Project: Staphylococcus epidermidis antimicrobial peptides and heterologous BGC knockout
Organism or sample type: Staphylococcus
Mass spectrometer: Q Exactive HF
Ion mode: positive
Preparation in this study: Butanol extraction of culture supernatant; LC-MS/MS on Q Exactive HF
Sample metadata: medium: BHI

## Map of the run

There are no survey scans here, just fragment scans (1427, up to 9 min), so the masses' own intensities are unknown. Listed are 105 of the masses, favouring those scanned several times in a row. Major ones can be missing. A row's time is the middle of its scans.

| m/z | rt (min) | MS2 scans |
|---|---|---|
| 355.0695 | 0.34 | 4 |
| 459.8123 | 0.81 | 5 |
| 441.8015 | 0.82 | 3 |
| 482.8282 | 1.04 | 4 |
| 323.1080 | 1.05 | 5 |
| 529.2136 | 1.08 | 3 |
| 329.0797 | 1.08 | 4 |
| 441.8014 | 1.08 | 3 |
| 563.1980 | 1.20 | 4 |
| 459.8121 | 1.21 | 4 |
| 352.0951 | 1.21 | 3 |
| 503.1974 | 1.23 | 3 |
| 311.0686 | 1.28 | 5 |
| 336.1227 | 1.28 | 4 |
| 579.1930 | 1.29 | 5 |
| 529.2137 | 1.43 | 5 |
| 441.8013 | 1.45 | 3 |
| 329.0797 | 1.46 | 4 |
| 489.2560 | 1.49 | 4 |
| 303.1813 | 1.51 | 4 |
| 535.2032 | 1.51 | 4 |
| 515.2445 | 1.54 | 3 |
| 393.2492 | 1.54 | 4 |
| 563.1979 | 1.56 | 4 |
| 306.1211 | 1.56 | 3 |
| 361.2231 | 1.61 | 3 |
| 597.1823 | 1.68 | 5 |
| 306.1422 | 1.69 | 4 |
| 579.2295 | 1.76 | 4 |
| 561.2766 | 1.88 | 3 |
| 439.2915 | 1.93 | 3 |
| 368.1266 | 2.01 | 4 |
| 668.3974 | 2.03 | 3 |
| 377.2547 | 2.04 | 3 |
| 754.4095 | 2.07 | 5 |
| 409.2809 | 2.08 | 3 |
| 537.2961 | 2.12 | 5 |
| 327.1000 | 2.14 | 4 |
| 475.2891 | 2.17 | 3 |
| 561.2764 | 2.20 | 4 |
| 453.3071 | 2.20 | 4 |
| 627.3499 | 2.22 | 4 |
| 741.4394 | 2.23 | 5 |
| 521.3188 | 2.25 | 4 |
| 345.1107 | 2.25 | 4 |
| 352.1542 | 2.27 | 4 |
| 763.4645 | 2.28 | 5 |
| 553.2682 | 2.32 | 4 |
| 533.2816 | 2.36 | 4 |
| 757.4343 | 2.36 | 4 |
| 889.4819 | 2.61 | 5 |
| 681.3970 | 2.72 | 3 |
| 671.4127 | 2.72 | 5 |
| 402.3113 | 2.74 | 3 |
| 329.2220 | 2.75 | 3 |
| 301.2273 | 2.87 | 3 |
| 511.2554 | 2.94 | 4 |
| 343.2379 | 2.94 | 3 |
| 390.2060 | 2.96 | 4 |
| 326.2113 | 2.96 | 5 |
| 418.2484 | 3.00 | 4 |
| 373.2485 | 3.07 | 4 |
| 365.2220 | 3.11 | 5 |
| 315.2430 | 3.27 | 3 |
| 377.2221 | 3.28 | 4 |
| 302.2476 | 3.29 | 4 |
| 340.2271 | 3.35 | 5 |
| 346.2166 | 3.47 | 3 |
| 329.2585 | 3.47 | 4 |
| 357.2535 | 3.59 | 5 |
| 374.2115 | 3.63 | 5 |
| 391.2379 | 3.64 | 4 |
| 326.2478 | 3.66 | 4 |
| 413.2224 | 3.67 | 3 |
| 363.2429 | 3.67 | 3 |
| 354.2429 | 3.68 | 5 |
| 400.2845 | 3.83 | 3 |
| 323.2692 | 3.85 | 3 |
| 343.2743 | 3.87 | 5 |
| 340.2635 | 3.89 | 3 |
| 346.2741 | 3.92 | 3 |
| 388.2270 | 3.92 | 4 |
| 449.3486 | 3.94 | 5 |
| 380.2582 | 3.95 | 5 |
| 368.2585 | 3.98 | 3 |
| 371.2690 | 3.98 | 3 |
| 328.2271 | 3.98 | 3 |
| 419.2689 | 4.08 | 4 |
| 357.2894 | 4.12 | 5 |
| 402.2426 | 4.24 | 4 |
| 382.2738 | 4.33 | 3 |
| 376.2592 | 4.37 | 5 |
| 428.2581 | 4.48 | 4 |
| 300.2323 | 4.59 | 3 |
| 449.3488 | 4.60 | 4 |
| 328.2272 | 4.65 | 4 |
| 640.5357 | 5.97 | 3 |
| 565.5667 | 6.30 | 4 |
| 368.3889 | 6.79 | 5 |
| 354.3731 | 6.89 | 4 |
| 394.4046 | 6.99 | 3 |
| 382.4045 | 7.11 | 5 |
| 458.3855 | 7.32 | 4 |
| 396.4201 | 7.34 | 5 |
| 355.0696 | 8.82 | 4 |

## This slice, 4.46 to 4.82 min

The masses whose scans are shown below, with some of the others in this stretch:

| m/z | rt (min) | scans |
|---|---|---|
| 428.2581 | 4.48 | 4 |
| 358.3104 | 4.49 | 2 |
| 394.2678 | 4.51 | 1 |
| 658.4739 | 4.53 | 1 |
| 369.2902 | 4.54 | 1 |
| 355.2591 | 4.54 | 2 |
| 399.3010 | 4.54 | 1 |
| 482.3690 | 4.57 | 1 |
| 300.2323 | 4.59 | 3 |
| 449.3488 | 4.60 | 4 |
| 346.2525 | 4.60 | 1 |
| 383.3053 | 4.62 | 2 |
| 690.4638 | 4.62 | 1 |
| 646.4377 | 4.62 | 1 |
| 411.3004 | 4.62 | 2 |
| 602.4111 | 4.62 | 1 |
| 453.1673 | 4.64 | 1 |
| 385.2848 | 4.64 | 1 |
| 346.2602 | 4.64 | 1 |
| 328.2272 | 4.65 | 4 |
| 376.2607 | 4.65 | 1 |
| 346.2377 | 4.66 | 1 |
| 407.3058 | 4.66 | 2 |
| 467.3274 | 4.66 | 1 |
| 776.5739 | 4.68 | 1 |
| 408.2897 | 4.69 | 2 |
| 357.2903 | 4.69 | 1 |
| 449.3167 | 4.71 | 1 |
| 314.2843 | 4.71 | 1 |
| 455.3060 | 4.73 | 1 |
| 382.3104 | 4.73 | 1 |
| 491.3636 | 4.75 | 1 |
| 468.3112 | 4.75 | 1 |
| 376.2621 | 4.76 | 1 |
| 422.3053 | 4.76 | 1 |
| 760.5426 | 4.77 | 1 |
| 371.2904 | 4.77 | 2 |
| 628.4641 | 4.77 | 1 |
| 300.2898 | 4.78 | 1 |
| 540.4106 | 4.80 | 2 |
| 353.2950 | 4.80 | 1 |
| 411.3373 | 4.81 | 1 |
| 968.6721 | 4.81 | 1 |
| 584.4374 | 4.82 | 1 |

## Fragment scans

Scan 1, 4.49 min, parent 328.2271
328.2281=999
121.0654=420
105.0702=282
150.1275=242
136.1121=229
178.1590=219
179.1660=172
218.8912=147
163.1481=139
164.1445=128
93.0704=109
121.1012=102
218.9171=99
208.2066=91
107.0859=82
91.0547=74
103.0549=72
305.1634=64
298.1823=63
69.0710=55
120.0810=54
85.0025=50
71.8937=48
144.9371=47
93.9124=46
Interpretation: Ion formula C21H30NO2+; adduct and structure open. (p = 0.94).
Peaks: 328.2281: precursor; 208.2066: C14H26N+; 178.1590: C12H20N+; 164.1445: C11H18N+; 163.1481: C12H19+; 150.1275: C10H16N+; 136.1121: C9H14N+; 121.1012: C9H13+; 121.0654: C8H9O+; 120.0810: C8H10N+; 107.0859: C8H11+; 105.0702: C8H9+; 103.0549: C8H7+; 93.0704: C7H9+; 91.0547: C7H7+; 69.0710: C5H9+

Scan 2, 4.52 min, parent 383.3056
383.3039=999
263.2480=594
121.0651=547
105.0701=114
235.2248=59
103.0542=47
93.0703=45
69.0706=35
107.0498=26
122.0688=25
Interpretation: Small ions: 121.0651 C8H9O+, 105.0701 C8H9+, 103.0542 C8H7+, 93.0703 C7H9+.

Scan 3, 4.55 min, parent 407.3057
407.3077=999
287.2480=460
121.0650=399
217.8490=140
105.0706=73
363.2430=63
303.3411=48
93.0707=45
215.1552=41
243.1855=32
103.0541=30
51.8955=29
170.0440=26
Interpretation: Small ions: 121.0650 C8H9O+, 105.0706 C8H9+, 103.0541 C8H7+.

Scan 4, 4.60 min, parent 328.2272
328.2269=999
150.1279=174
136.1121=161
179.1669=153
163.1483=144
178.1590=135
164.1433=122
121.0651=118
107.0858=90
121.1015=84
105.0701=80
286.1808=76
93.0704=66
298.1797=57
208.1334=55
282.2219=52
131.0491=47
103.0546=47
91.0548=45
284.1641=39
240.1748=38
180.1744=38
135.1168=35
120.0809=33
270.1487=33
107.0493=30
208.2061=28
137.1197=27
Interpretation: Ion formula C21H30NO2+; adduct and structure open. (p = 1.00).
Peaks: 328.2269: precursor; 286.1808: C18H24NO2+ loss of C3H6; 282.2219: C20H28N+ loss of CH2O2; 270.1487: C17H20NO2+ loss of C4H10; 240.1748: C17H22N+ loss of C4H8O2; 208.2061: C14H26N+; 208.1334: C12H18NO2+; 180.1744: C12H22N+; 178.1590: C12H20N+; 164.1433: C11H18N+; 163.1483: C12H19+; 150.1279: C10H16N+; 136.1121: C9H14N+; 135.1168: C10H15+; 131.0491: C9H7O+; 121.1015: C9H13+; 121.0651: C8H9O+; 120.0809: C8H10N+; 107.0858: C8H11+; 107.0493: C7H7O+; 105.0701: C8H9+; 103.0546: C8H7+; 93.0704: C7H9+; 91.0548: C7H7+

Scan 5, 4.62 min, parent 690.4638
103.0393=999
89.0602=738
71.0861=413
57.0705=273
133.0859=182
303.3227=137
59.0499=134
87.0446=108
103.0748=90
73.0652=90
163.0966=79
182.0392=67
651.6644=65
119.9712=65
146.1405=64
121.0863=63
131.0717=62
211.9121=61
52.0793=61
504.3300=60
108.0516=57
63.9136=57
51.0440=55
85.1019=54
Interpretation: [M+NH4]+ of C32H64O14, probably CCCCCCCCOCCOCCOCCOCCOCCOCCOCCOCCOCCOCCOCCOCC(=O)O. (p = 0.72). Likely class: Carboxylic acids and derivatives.
Possible structures for C32H64O14 [M+NH4]+ (probability): CCCCCCCCOCCOCCOCCOCCOCCOCCOCCOCCOCCOCCOCCOCC(=O)O: 72%; not listed: 28%
Peaks: 163.0966: C7H15O4+; 133.0859: C6H13O3+; 121.0863: C5H13O3+; 103.0748: C5H11O2+; 103.0393: C4H7O3+; 89.0602: C4H9O2+; 87.0446: C4H7O2+; 85.1019: C6H13+; 73.0652: C4H9O+; 71.0861: C5H11+; 59.0499: C3H7O+; 57.0705: C4H9+

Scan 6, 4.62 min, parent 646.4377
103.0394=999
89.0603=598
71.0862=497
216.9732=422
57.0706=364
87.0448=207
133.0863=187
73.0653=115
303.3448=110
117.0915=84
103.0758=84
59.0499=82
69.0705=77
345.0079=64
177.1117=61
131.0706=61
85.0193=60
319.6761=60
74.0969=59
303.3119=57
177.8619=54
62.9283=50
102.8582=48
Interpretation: Tentatively CCCCCCCCOCCOCCOCCOCCOCCOCCOCCOCCOCCOCCOCC(=O)O (C30H60O13, [M+NH4]+). (p = 0.62).
Possible structures for C30H60O13 [M+NH4]+ (probability): CCCCCCCCOCCOCCOCCOCCOCCOCCOCCOCCOCCOCCOCC(=O)O: 62%; not listed: 38%
Peaks: 177.1117: C8H17O4+; 133.0863: C6H13O3+; 131.0706: C6H11O3+; 117.0915: C6H13O2+; 103.0758: C5H11O2+; 103.0394: C4H7O3+; 89.0603: C4H9O2+; 87.0448: C4H7O2+; 73.0653: C4H9O+; 71.0862: C5H11+; 69.0705: C5H9+; 59.0499: C3H7O+; 57.0706: C4H9+

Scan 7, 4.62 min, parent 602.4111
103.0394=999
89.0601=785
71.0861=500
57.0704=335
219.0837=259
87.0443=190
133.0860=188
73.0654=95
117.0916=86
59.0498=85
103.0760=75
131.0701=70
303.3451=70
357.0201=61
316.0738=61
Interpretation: Tentatively CCCCCCCCOCCOCCOCCOCCOCCOCCOCCOCCOCCOCC(=O)O (C28H56O12, [M+NH4]+). (p = 0.63). Likely class: Carboxylic acids and derivatives.
Possible structures for C28H56O12 [M+NH4]+ (probability): CCCCCCCCOCCOCCOCCOCCOCCOCCOCCOCCOCCOCC(=O)O: 63%; not listed: 37%
Peaks: 133.0860: C6H13O3+; 131.0701: C6H11O3+; 117.0916: C6H13O2+; 103.0760: C5H11O2+; 103.0394: C4H7O3+; 89.0601: C4H9O2+; 87.0443: C4H7O2+; 73.0654: C4H9O+; 71.0861: C5H11+; 59.0498: C3H7O+; 57.0704: C4H9+

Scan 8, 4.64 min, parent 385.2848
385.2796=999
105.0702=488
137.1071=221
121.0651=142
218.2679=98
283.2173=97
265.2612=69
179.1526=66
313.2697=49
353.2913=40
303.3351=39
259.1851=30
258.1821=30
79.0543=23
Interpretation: Small ions: 121.0651 C8H9O+, 105.0702 C8H9+.

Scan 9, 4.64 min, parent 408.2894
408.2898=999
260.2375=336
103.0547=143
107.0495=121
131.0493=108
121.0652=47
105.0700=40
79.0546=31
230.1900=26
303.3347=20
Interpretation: Ion formula C27H38NO2+; adduct and structure open. (p = 0.99).
Peaks: 408.2898: precursor; 260.2375: C18H30N+; 230.1900: C16H24N+; 131.0493: C9H7O+; 121.0652: C8H9O+; 107.0495: C7H7O+; 105.0700: C8H9+; 103.0547: C8H7+; 79.0546: C6H7+

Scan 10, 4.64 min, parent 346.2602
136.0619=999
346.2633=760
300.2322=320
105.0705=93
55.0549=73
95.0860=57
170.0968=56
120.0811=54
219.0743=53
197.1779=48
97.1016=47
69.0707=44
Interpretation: Formula candidates: C19H32N5O+, score 0.25. Small ions: 136.0619 C5H6N5+, 120.0811 C8H10N+, 105.0705 C8H9+, 95.0860 C7H11+.

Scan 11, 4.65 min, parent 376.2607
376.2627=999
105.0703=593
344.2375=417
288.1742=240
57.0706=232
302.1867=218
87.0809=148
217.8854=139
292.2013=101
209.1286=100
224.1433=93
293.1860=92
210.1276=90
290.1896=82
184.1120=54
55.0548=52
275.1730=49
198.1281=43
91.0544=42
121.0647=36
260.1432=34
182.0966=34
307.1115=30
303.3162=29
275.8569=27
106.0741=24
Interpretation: Best ion formula, uncertain: C21H34N3O3+. This scan alone may not settle the call. (p = 0.83).
Peaks: 376.2627: precursor; 302.1867: C17H24N3O2+ loss of C4H10O; 293.1860: C16H25N2O3+ loss of C5H9N; 209.1286: C11H17N2O2+; 198.1281: C14H16N+; 184.1120: C13H14N+; 182.0966: C13H12N+; 121.0647: C8H9O+; 105.0703: C8H9+; 91.0544: C7H7+; 87.0809: C5H11O+; 57.0706: C4H9+; 55.0548: C4H7+

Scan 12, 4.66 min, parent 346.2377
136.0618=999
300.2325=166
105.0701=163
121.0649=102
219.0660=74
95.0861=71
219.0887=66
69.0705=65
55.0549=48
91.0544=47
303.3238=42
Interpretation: Best ion formula, uncertain: C21H32NO3+.

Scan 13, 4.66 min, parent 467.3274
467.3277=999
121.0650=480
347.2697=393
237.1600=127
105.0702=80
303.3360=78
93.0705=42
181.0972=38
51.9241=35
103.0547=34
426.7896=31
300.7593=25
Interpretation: Formula candidates: C29H43N2O3+, score 0.48. Small ions: 121.0650 C8H9O+, 105.0702 C8H9+, 103.0547 C8H7+, 93.0705 C7H9+.

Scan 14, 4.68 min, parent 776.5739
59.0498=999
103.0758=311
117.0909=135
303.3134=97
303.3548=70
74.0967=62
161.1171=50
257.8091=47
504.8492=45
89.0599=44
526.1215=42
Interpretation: Small ions: 117.0909 C6H13O2+, 103.0758 C5H11O2+, 74.0967 C4H12N+.

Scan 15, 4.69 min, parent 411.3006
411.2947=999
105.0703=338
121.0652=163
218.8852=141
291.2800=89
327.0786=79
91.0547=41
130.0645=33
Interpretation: Small ions: 121.0652 C8H9O+, 105.0703 C8H9+, 91.0547 C7H7+.

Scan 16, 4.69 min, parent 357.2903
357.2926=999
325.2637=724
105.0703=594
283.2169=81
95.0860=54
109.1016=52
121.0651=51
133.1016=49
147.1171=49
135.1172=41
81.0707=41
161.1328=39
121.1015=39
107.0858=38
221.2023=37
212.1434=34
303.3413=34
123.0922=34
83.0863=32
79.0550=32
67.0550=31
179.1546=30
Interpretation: C23H37N2O+; most likely C23H36N2O as [M+H]+. No structure assigned. (p = 0.78).
Possible structures for C23H36N2O [M+H]+ (probability): CN1CC23CCC4C(CC=C5CC(N(C)C)CCC54C)C2CCC3C1=O: 15%; CC(=NN(C)C)C1=CCC2C3CC=C4CC(O)CCC4(C)C3CCC12C: 11%; not listed: 74%
Peaks: 357.2926: precursor; 325.2637: C22H33N2+ loss of CH4O; 283.2169: C19H27N2+ loss of C4H10O; 221.2023: C14H25N2+; 212.1434: C15H18N+; 179.1546: C11H19N2+; 161.1328: C12H17+; 147.1171: C11H15+; 135.1172: C10H15+; 133.1016: C10H13+; 123.0922: C7H11N2+; 121.1015: C9H13+; 121.0651: C8H9O+; 109.1016: C8H13+; 107.0858: C8H11+; 105.0703: C8H9+; 95.0860: C7H11+; 83.0863: C6H11+; 81.0707: C6H9+; 79.0550: C6H7+; 67.0550: C5H7+

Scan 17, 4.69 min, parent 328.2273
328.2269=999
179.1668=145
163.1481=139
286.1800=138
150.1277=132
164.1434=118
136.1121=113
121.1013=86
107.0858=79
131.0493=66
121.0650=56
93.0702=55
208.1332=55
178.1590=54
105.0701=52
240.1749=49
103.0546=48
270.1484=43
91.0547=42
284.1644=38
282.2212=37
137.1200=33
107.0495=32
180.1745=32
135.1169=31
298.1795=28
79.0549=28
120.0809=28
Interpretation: C21H30NO2+; most likely C21H29NO2 as [M+H]+. No structure assigned. (p = 0.87). Likely class: Carboxylic acids and derivatives.
Peaks: 328.2269: precursor; 286.1800: C18H24NO2+ loss of C3H6; 284.1644: C18H22NO2+ loss of C3H8; 240.1749: C17H22N+ loss of C4H8O2; 208.1332: C12H18NO2+; 180.1745: C12H22N+; 178.1590: C12H20N+; 164.1434: C11H18N+; 163.1481: C12H19+; 150.1277: C10H16N+; 136.1121: C9H14N+; 135.1169: C10H15+; 131.0493: C9H7O+; 121.1013: C9H13+; 121.0650: C8H9O+; 120.0809: C8H10N+; 107.0858: C8H11+; 107.0495: C7H7O+; 105.0701: C8H9+; 103.0546: C8H7+; 93.0702: C7H9+; 91.0547: C7H7+; 79.0549: C6H7+

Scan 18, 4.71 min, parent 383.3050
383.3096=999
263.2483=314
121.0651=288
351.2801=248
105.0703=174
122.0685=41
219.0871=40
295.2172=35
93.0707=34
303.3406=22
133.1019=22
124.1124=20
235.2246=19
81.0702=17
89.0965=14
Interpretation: Formula candidates: C25H39N2O+, score 0.72. If right, neutral C25H38N2O, [M+H]+. Under C25H39N2O+: fragments: 351.2801 C24H35N2+, 295.2172 C20H27N2+, 263.2483 C17H31N2+, 133.1019 C10H13+, 124.1124 C8H14N+, 121.0651 C8H9O+, 105.0703 C8H9+, 93.0707 C7H9+, 89.0965 C5H13O+, 81.0702 C6H9+. Precursor loses CH4O to 351.2801.

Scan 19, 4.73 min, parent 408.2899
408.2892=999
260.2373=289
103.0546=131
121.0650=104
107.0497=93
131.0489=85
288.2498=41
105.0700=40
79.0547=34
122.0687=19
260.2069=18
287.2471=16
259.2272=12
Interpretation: Ion formula C27H38NO2+; adduct and structure open. (p = 0.99).
Peaks: 408.2892: precursor; 260.2373: C18H30N+; 131.0489: C9H7O+; 121.0650: C8H9O+; 107.0497: C7H7O+; 105.0700: C8H9+; 103.0546: C8H7+; 79.0547: C6H7+

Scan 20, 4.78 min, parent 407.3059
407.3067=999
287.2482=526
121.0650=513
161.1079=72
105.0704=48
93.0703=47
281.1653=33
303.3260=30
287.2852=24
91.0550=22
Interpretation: Ion C27H39N2O+; neutral C27H38N2O, RDBE 10; structure open.
Peaks: 407.3067: precursor; 287.2482: C19H31N2+; 281.1653: C18H21N2O+; 161.1079: C10H13N2+; 121.0650: C8H9O+; 105.0704: C8H9+; 93.0703: C7H9+; 91.0550: C7H7+

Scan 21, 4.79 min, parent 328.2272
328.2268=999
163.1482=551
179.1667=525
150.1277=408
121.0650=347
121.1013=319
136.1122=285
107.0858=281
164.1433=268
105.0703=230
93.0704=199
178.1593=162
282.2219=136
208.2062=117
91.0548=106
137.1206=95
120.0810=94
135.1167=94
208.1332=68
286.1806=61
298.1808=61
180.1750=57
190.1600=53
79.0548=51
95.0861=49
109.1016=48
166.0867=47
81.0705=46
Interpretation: C21H30NO2+; most likely C21H29NO2 as [M+H]+. No structure assigned. (p = 0.86).
Peaks: 328.2268: precursor; 298.1808: C19H24NO2+ loss of C2H6; 286.1806: C18H24NO2+ loss of C3H6; 282.2219: C20H28N+ loss of CH2O2; 208.2062: C14H26N+; 208.1332: C12H18NO2+; 190.1600: C13H20N+; 180.1750: C12H22N+; 178.1593: C12H20N+; 166.0867: C9H12NO2+; 164.1433: C11H18N+; 163.1482: C12H19+; 150.1277: C10H16N+; 136.1122: C9H14N+; 135.1167: C10H15+; 121.1013: C9H13+; 121.0650: C8H9O+; 120.0810: C8H10N+; 109.1016: C8H13+; 107.0858: C8H11+; 105.0703: C8H9+; 95.0861: C7H11+; 93.0704: C7H9+; 91.0548: C7H7+; 81.0705: C6H9+; 79.0548: C6H7+

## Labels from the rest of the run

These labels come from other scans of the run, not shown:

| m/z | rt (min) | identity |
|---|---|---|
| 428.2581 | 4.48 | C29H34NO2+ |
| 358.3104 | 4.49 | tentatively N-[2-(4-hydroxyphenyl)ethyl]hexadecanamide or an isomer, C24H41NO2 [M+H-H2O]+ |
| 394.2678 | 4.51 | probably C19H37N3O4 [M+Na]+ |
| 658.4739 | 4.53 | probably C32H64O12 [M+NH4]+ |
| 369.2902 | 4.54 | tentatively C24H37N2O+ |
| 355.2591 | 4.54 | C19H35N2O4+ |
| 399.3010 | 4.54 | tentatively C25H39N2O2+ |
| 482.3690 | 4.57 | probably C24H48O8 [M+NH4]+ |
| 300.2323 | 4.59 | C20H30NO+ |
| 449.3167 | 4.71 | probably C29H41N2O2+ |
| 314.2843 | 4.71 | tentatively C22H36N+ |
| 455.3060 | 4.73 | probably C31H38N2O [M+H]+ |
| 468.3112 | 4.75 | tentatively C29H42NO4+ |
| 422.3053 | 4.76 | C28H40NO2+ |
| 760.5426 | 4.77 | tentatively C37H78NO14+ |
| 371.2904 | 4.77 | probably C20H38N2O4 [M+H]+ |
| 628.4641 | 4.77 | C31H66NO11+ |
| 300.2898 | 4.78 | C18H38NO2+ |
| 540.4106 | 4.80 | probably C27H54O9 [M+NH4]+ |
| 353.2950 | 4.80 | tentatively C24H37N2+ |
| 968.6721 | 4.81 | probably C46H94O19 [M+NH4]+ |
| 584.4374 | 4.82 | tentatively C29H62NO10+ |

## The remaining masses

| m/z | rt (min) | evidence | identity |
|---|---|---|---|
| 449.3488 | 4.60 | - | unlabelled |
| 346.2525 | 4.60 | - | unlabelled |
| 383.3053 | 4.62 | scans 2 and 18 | unlabelled |
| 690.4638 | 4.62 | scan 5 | likely CCCCCCCCOCCOCCOCCOCCOCCOCCOCCOCCOCCOCCOCCOCC(=O)O, C32H64O14 [M+NH4]+, usually a lab contaminant |
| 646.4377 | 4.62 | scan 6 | tentatively CCCCCCCCOCCOCCOCCOCCOCCOCCOCCOCCOCCOCCOCC(=O)O, C30H60O13 [M+NH4]+, usually a lab contaminant |
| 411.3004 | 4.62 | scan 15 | unlabelled |
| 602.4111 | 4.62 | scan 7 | tentatively CCCCCCCCOCCOCCOCCOCCOCCOCCOCCOCCOCCOCC(=O)O, C28H56O12 [M+NH4]+, usually a lab contaminant |
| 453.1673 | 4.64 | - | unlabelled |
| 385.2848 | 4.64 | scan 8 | unlabelled |
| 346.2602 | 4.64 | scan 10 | unlabelled |
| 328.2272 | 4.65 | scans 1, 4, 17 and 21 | probably C21H29NO2 [M+H]+ |
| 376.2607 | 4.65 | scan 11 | tentatively C21H34N3O3+ |
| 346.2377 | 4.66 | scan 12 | tentatively C21H32NO3+ |
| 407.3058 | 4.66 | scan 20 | C27H39N2O+ |
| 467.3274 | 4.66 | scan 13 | unlabelled |
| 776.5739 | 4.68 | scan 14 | unlabelled |
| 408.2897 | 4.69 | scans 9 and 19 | C27H38NO2+ |
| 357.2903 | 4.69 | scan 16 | probably C23H36N2O [M+H]+ |
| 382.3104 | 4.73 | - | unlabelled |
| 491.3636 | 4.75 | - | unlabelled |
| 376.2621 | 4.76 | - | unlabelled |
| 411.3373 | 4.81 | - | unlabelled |